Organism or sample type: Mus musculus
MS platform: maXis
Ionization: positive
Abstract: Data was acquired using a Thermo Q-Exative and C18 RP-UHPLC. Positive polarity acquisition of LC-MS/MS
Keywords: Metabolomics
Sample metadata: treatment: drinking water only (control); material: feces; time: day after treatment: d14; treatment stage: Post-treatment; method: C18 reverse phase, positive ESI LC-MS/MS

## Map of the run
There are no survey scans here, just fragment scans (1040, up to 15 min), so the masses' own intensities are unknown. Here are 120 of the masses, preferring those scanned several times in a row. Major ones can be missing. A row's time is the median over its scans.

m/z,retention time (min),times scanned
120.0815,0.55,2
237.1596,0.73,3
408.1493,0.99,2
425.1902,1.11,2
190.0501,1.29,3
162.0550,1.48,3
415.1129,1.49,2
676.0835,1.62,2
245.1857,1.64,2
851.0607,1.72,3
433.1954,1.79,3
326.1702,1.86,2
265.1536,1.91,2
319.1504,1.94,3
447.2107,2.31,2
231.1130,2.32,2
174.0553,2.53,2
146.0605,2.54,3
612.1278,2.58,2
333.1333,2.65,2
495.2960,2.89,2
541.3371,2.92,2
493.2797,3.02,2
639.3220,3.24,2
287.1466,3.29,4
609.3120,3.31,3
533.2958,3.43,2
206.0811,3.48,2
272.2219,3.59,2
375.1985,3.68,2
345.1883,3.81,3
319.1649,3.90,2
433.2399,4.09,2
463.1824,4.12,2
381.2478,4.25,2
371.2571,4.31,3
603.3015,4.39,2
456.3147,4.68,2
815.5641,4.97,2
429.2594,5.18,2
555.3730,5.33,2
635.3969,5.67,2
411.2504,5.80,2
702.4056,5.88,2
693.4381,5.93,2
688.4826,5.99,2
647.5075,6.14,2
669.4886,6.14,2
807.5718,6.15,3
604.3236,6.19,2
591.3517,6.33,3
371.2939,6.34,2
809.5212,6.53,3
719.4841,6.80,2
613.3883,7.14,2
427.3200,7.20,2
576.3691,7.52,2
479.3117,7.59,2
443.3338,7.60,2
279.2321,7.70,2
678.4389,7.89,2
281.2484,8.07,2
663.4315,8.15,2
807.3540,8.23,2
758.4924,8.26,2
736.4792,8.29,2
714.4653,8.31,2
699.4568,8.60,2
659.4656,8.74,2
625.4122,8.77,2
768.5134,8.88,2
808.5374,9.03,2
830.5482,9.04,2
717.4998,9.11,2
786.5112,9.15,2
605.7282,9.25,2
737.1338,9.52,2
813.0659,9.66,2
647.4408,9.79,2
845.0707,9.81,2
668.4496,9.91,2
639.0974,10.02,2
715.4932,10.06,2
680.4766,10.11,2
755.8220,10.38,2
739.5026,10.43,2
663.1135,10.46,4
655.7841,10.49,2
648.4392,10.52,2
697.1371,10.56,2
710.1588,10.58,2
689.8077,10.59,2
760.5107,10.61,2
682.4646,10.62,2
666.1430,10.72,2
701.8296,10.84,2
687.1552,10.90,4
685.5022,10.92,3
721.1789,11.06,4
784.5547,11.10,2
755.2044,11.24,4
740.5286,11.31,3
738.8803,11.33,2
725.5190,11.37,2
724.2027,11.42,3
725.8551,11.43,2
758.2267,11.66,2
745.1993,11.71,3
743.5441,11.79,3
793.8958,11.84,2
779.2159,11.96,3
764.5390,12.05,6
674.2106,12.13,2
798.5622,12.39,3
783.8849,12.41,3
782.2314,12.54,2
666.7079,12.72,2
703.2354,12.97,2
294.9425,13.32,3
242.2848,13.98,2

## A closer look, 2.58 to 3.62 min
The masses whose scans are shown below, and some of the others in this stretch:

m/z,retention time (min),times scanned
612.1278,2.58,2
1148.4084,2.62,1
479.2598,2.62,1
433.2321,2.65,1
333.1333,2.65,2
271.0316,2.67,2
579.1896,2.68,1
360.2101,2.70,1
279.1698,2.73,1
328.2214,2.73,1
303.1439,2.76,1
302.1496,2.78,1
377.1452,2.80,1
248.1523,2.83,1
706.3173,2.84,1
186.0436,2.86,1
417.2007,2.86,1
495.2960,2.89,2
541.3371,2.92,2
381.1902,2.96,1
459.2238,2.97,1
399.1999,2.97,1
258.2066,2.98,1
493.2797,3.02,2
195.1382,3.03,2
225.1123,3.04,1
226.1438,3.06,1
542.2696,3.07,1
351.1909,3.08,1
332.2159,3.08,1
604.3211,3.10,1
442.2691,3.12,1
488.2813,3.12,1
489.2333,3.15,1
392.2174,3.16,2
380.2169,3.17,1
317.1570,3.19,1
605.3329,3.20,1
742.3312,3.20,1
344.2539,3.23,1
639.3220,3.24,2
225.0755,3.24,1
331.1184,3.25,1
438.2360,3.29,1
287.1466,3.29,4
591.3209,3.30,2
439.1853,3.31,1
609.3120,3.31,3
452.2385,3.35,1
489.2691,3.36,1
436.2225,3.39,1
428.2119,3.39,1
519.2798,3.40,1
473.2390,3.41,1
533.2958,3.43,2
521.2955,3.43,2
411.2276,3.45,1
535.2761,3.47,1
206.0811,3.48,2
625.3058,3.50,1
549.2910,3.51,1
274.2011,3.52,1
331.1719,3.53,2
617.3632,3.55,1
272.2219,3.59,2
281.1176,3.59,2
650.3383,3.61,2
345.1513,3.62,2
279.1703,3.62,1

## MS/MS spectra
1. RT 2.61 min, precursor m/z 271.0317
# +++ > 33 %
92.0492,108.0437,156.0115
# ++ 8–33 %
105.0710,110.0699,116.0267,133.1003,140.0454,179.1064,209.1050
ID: Fragments: 156.0115 C6H6NO2S+, 140.0454 C5H6N3O2+, 116.0267 C3H6N3S+, 108.0437 C6H6NO+, 92.0492 C6H6N+. Likely sulfamethizole, Cc1nnc(NS(=O)(=O)c2ccc(N)cc2)s1 (C9H10N4O2S2, [M+H]+). (p = 0.77). Likely class: Benzene and substituted derivatives.
Possible structures for C9H10N4O2S2 [M+H]+ (probability):
- sulfamethizole, Cc1nnc(NS(=O)(=O)c2ccc(N)cc2)s1 (77%)
- Cc1nsc(NS(=O)(=O)c2ccc(N)cc2)n1 (3%)
- none of these (20%)

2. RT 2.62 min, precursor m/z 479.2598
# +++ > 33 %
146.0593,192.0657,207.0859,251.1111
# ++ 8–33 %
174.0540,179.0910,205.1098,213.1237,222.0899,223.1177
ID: Formula: undetermined. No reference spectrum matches.

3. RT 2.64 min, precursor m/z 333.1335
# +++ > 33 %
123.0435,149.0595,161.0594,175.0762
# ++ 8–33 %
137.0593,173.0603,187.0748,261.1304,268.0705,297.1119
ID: Losses from the precursor: 2 H2O to 297.1119, C6H10O4 to 187.0748. Best ion formula, uncertain: C18H21O6+. (p = 0.69)

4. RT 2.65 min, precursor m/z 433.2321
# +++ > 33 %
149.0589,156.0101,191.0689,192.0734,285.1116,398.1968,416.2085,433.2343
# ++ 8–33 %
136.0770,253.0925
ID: Losses from the precursor: H2O + NH3 to 398.1968. Best ion formula, uncertain: C23H33N2O6+. (p = 0.55)

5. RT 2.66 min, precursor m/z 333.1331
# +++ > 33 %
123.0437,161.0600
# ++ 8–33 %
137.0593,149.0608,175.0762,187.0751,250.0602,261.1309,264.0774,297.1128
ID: Losses from the precursor: 2 H2O to 297.1128, C6H10O4 to 187.0751. Formula: undetermined. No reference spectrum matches.

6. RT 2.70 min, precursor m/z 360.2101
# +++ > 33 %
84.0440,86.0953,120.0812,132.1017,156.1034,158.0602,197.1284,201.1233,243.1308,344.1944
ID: Likely formula C16H29N3O6 ([M+H]+, ion C16H30N3O6+). This scan alone may not settle the call. (p = 0.84)

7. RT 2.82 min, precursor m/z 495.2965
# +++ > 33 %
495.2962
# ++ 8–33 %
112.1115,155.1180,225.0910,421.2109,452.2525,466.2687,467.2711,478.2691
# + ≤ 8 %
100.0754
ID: Losses from the precursor: NH3 to 478.2691. Assigned ions: 478.2691 C28H36N3O4+, 466.2687 C27H36N3O4+, 225.0910 C15H13O2+, 155.1180 C8H15N2O+. Likely formula C28H38N4O4 ([M+H]+, ion C28H39N4O4+). (p = 0.75). Likely class: Macrolactams.
Possible structures for C28H38N4O4 [M+H]+ (probability):
- O=C1CC2NCCCNCCCCN(CCCN1)C(=O)CCc1ccc(O)c(c1)Oc1ccc2cc1 (in silico) (17%)
- none of these (83%)

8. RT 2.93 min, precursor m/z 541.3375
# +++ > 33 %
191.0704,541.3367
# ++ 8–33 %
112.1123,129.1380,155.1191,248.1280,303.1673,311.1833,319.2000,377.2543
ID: Fragment formulas: 377.2543 C20H33N4O3+, 303.1673 C12H23N4O5+, 248.1280 C14H18NO3+, 191.0704 C11H11O3+, 129.1380 C7H17N2+, 112.1123 C7H14N+. Likely formula C30H44N4O5 ([M+H]+, ion C30H45N4O5+). (p = 0.85)

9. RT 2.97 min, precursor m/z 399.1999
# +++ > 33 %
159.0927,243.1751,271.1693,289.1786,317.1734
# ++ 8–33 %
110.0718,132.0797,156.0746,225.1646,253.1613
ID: Formula: undetermined. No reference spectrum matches.

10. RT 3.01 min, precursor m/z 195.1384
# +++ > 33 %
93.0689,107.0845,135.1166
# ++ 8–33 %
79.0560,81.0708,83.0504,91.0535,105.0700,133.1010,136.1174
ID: Peaks explained: 135.1166 C10H15+, 107.0845 C8H11+, 93.0689 C7H9+. Ion formula C12H19O2+; adduct and structure open. (p = 0.99).
Possible structures for C12H18O2 [M+H]+ (probability):
- Myrtenyl acetate, CC(=O)OCC1=CCC2CC1C2(C)C (11%)
- C=C(C)C1CC=C(C)C(OC(C)=O)C1 (9%)
- (2,6-dimethyl-6-bicyclo[3.1.1]hept-2-enyl)methyl acetate, CC(=O)OCC1(C)C2CC=C(C)C1C2 (4%)
- none of these (76%)

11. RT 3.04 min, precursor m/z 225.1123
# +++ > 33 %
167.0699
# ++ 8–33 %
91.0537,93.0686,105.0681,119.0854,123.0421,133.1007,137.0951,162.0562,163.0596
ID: Ion formula C12H17O4+; adduct and structure open. (p = 0.91)

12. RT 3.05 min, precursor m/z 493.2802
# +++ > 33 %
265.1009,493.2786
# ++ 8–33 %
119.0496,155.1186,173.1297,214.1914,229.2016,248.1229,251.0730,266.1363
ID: Likely formula C28H36N4O4 ([M+H]+, ion C28H37N4O4+). This scan alone may not settle the call. (p = 0.87).
Possible structures for C28H36N4O4 [M+H]+ (probability):
- O=C1C2c3cc(ccc3OC2c2ccc(O)cc2)C2CC(O)=NCCCN1CCCCNCCCN2 (22%)
- O=C1CC2NCCCNCCCCN(CCCN1)C(=O)C=Cc1ccc(O)c(c1)Oc1ccc2cc1 (12%)
- O=C1CC2NCCCNCCCCN(CCCN1)C(=O)C1c3c(cccc32)OC1c1ccc(O)cc1 (12%)
- none of these (54%)

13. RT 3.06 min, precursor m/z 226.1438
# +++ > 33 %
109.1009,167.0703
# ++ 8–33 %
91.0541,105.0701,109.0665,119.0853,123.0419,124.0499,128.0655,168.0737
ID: Ion formula C12H20NO3+; adduct and structure open. (p = 0.97)

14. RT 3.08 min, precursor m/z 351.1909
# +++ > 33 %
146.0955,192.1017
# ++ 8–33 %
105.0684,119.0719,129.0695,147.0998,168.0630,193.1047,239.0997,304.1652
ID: Best ion formula, uncertain: C18H27N2O5+. (p = 0.62) Likely class: Carboxylic acids and derivatives.

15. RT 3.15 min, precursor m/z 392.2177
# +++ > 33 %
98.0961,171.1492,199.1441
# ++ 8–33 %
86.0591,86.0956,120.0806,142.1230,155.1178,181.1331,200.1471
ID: Peaks explained: 199.1441 C10H19N2O2+, 171.1492 C9H19N2O+, 98.0961 C6H12N+. Best ion formula, uncertain: C20H30N3O5+. (p = 0.62)

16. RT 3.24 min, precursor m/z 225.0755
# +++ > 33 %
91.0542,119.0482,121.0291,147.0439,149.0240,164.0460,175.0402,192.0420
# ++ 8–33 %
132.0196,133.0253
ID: Low-mass fragments fit 91.0542 C7H7+. Formula: undetermined. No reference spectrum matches.

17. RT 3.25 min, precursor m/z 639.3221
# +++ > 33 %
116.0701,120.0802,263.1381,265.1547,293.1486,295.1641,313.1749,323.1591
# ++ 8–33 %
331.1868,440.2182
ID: Assigned ions: 323.1591 C16H23N2O5+, 295.1641 C15H23N2O4+, 293.1486 C15H21N2O4+, 265.1547 C14H21N2O3+, 263.1381 C14H19N2O3+, 116.0701 C5H10NO2+. Best ion formula, uncertain: C30H47N4O11+. (p = 0.64).
Possible structures for C30H46N4O11 [M+H]+ (probability):
- CC(C)CC(NC(=O)C(NCC(=O)C(O)C(O)C(O)CO)C(C)O)C(=O)NC(Cc1ccccc1)C(=O)N1CCCC1C(=O)O (in silico) (14%)
- none of these (86%)

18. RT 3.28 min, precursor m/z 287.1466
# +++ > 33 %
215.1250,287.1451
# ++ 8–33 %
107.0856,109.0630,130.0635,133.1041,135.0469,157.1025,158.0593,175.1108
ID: Likely formula C12H24O6 ([M+Na]+, ion C12H24NaO6+). (p = 0.89). Likely class: Carboxylic acids and derivatives. This scan alone may not settle the call.
Possible structures for C12H24O6 [M+Na]+ (probability):
- 3-[2-[2-(2-propoxyethoxy)ethoxy]ethoxy]propanoic acid, CCCOCCOCCOCCOCCC(=O)O (21%)
- CC(O)COC(C)COC(C)COC(C)C(=O)O (in silico) (4%)
- none of these (75%)

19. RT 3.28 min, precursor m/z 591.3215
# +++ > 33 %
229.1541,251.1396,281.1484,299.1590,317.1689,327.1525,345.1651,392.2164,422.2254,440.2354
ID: Likely formula C26H46N4O11 ([M+H]+, ion C26H47N4O11+). (p = 0.70)

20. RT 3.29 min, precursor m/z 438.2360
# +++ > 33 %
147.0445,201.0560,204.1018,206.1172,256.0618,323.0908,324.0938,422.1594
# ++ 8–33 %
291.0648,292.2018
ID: [M+H]+ of C25H31N3O4; a weak lead is Dicoumaroyl Spermidine, O=C(C=Cc1ccc(O)cc1)NCCCCNCCCNC(=O)C=Cc1ccc(O)cc1 or something close to it. (p = 0.56).
Possible structures for C25H31N3O4 [M+H]+ (probability):
- Dicoumaroyl Spermidine, O=C(C=Cc1ccc(O)cc1)NCCCCNCCCNC(=O)C=Cc1ccc(O)cc1 (26%)
- O=C1CC(c2ccc(O)cc2)NCCCN(C(=O)C=Cc2ccc(O)cc2)CCCCN1 (11%)
- O=C1CC(c2ccc(O)cc2)NCCCCN(C(=O)C=Cc2ccc(O)cc2)CCCN1 (in silico) (3%)
- none of these (60%)

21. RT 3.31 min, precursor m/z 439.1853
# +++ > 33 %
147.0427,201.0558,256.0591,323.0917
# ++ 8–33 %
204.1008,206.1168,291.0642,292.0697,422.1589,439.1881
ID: Losses from the precursor: NH3 to 422.1589. Likely formula C24H26N2O6 ([M+H]+, ion C24H27N2O6+). (p = 0.71)

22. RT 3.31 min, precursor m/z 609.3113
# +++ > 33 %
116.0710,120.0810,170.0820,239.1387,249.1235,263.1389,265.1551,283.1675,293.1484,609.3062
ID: Low-mass fragments fit 120.0810 C8H10N+, 116.0710 C5H10NO2+. Formula: undetermined. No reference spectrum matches.

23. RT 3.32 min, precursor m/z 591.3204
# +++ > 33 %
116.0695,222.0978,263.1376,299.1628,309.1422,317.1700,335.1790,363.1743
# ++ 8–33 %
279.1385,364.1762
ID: Best ion formula, uncertain: C26H47N4O11+. This scan alone may not settle the call. (p = 0.72)

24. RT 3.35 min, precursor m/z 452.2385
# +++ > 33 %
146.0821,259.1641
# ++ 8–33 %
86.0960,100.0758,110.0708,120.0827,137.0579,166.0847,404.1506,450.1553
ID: Fragments: 259.1641 C12H23N2O4+, 146.0821 C6H12NO3+, 100.0758 C5H10NO+, 86.0960 C5H12N+. Best ion formula, uncertain: C22H34N3O7+. (p = 0.77).
Possible structures (probability):
- CCC(C)C(NC(=O)C(NC(=O)C(C)O)C(C)O)C(=O)NC(Cc1ccccc1)C(=O)O as [M+H]+ (in silico) (5%)
- CCNC1CC(=O)OC1C(O)C(=O)NC(CC(C)C)C1Cc2cccc(O)c2C(=O)O1 as [M+NH4]+ (3%)
- CCC(C)C(NC(=O)C(Cc1ccccc1)NC(=O)C(NC(=O)C(C)O)C(C)O)C(=O)O as [M+H]+ (in silico) (3%)
- none of these (89%)

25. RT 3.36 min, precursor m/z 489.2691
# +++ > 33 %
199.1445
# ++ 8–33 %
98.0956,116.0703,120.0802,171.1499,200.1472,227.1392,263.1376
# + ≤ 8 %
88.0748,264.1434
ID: Best ion formula, uncertain: C25H37N4O6+. (p = 0.54)

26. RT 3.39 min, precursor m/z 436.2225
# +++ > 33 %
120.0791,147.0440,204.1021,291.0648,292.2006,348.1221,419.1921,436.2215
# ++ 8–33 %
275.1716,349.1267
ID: Likely formula C25H29N3O4 ([M+H]+, ion C25H30N3O4+). (p = 0.82).
Possible structures for C25H29N3O4 [M+H]+ (probability):
- Cadabicine, O=C1C=Cc2ccc(O)c(c2)Oc2ccc(cc2)C=CC(=O)NCCCNCCCCN1 (31%)
- O=C1C=Cc2ccc(cc2)Oc2cc(ccc2O)C=CC(=O)NCCCNCCCCN1 (in silico) (10%)
- none of these (59%)

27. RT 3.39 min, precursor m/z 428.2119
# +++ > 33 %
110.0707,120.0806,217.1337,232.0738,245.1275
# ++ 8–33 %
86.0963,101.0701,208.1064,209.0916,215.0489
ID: Low-mass fragments fit 120.0806 C8H10N+, 110.0707 C5H8N3+, 101.0701 C4H9N2O+, 86.0963 C5H12N+. Formula: undetermined. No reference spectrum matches.

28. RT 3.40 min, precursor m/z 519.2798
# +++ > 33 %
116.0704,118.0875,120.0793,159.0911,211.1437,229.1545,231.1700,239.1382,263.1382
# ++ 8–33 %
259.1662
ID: Likely formula C26H38N4O7 ([M+H]+, ion C26H39N4O7+). This scan alone may not settle the call. (p = 0.83)

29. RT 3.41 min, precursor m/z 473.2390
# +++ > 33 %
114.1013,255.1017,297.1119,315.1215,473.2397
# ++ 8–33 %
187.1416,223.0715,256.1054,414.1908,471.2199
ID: Assigned ions: 297.1119 C18H17O4+, 255.1017 C16H15O3+. Best ion formula, uncertain: C24H33N4O6+. (p = 0.65)

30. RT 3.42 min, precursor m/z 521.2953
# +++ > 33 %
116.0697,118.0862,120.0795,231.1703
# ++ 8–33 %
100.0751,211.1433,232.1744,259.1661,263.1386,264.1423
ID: Best ion formula, uncertain: C26H41N4O7+. (p = 0.66)

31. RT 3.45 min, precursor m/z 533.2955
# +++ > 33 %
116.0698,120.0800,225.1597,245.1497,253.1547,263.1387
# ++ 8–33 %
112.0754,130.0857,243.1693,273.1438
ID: Likely formula C27H40N4O7 ([M+H]+, ion C27H41N4O7+). (p = 0.89)

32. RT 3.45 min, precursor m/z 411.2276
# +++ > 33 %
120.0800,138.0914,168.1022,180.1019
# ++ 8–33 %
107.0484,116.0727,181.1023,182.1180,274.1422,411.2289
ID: Likely formula C24H30N2O4 ([M+H]+, ion C24H31N2O4+). This scan alone may not settle the call. (p = 0.83)

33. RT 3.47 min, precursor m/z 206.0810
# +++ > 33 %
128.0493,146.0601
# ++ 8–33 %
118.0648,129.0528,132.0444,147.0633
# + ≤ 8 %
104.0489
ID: Losses from the precursor: C2H4O2 to 146.0601. [M+H]+ of C11H11NO3; best candidate, uncertain: Methyl oxindole-3-acetate, COC(=O)CC1C(=O)Nc2ccccc21. (p = 0.68). Likely class: Indoles and derivatives.
Possible structures for C11H11NO3 [M+H]+ (probability):
- Methyl oxindole-3-acetate, COC(=O)CC1C(=O)Nc2ccccc21 (68%)
- 2-(4-oxo-2,3-dihydro-1H-quinolin-2-yl)acetic acid, O=C(O)CC1CC(=O)c2ccccc2N1 (4%)
- none of these (28%)

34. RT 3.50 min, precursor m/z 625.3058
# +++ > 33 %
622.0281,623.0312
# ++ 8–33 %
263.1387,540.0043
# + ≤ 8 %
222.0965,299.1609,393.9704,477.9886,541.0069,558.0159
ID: Fragment formulas: 299.1609 C14H23N2O5+, 263.1387 C14H19N2O3+, 222.0965 C8H16NO6+. Likely formula C29H44N4O11 ([M+H]+, ion C29H45N4O11+). Much of the strong signal is not assigned to this ion.

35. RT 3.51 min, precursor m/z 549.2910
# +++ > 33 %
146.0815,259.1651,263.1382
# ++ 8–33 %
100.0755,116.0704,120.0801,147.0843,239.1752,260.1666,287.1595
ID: Best ion formula, uncertain: C27H41N4O8+. (p = 0.63)

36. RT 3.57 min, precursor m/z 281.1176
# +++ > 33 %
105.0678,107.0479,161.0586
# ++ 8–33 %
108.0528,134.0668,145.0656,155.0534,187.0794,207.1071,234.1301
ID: Assigned product ions: 161.0586 C10H9O2+, 145.0656 C10H9O+. Best ion formula, uncertain: C18H17O3+.

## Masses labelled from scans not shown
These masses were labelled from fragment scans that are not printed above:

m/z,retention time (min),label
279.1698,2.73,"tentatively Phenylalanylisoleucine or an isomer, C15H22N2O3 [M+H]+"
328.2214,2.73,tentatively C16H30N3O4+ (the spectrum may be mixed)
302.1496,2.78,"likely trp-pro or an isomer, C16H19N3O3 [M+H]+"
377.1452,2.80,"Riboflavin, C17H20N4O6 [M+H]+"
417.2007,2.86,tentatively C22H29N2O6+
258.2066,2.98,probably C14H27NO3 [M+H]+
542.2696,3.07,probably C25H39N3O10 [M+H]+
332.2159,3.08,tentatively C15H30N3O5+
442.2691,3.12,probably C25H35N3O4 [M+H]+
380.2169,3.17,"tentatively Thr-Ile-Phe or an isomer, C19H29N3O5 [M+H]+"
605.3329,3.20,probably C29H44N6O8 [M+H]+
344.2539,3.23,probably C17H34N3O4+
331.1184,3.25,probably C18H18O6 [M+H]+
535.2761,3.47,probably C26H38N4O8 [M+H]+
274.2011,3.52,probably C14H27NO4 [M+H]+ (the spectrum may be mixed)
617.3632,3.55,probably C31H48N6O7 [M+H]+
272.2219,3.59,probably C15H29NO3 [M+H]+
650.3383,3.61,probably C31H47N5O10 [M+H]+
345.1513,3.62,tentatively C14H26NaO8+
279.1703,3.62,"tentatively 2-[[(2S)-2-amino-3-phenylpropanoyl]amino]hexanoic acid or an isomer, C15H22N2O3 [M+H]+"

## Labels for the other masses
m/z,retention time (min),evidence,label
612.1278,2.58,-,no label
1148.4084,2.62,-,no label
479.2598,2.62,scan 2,no label
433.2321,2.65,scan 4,tentatively C23H33N2O6+
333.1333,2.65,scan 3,tentatively C18H21O6+
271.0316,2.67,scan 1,"likely sulfamethizole, C9H10N4O2S2 [M+H]+, often an added standard"
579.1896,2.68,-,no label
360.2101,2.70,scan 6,probably C16H29N3O6 [M+H]+
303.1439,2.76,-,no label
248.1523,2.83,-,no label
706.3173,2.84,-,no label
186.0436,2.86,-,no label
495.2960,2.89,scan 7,probably C28H38N4O4 [M+H]+
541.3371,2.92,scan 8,probably C30H44N4O5 [M+H]+
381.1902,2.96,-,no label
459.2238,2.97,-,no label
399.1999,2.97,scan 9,no label
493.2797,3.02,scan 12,probably C28H36N4O4 [M+H]+
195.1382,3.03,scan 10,C12H19O2+
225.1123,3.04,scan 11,C12H17O4+
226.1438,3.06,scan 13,C12H20NO3+
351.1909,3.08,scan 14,tentatively C18H27N2O5+
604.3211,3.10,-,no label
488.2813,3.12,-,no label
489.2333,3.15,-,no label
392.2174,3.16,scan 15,tentatively C20H30N3O5+
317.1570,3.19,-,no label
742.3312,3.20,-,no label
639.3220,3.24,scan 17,tentatively C30H47N4O11+
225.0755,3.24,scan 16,no label
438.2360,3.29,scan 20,"tentatively Dicoumaroyl Spermidine or an isomer, C25H31N3O4 [M+H]+"
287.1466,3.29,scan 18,probably C12H24O6 [M+Na]+
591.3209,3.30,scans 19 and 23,probably C26H46N4O11 [M+H]+
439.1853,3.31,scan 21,probably C24H26N2O6 [M+H]+
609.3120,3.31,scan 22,no label
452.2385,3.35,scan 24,tentatively C22H34N3O7+
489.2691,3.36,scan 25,tentatively C25H37N4O6+
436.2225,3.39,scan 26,probably C25H29N3O4 [M+H]+
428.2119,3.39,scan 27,no label
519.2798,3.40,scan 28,probably C26H38N4O7 [M+H]+
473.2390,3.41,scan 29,tentatively C24H33N4O6+
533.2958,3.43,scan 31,probably C27H40N4O7 [M+H]+
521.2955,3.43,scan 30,tentatively C26H41N4O7+
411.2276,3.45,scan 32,probably C24H30N2O4 [M+H]+
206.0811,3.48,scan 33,"tentatively Methyl oxindole-3-acetate, C11H11NO3 [M+H]+"
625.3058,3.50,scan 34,probably C29H44N4O11 [M+H]+ (the spectrum may be mixed)
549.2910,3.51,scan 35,tentatively C27H41N4O8+
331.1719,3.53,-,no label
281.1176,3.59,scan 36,tentatively C18H17O3+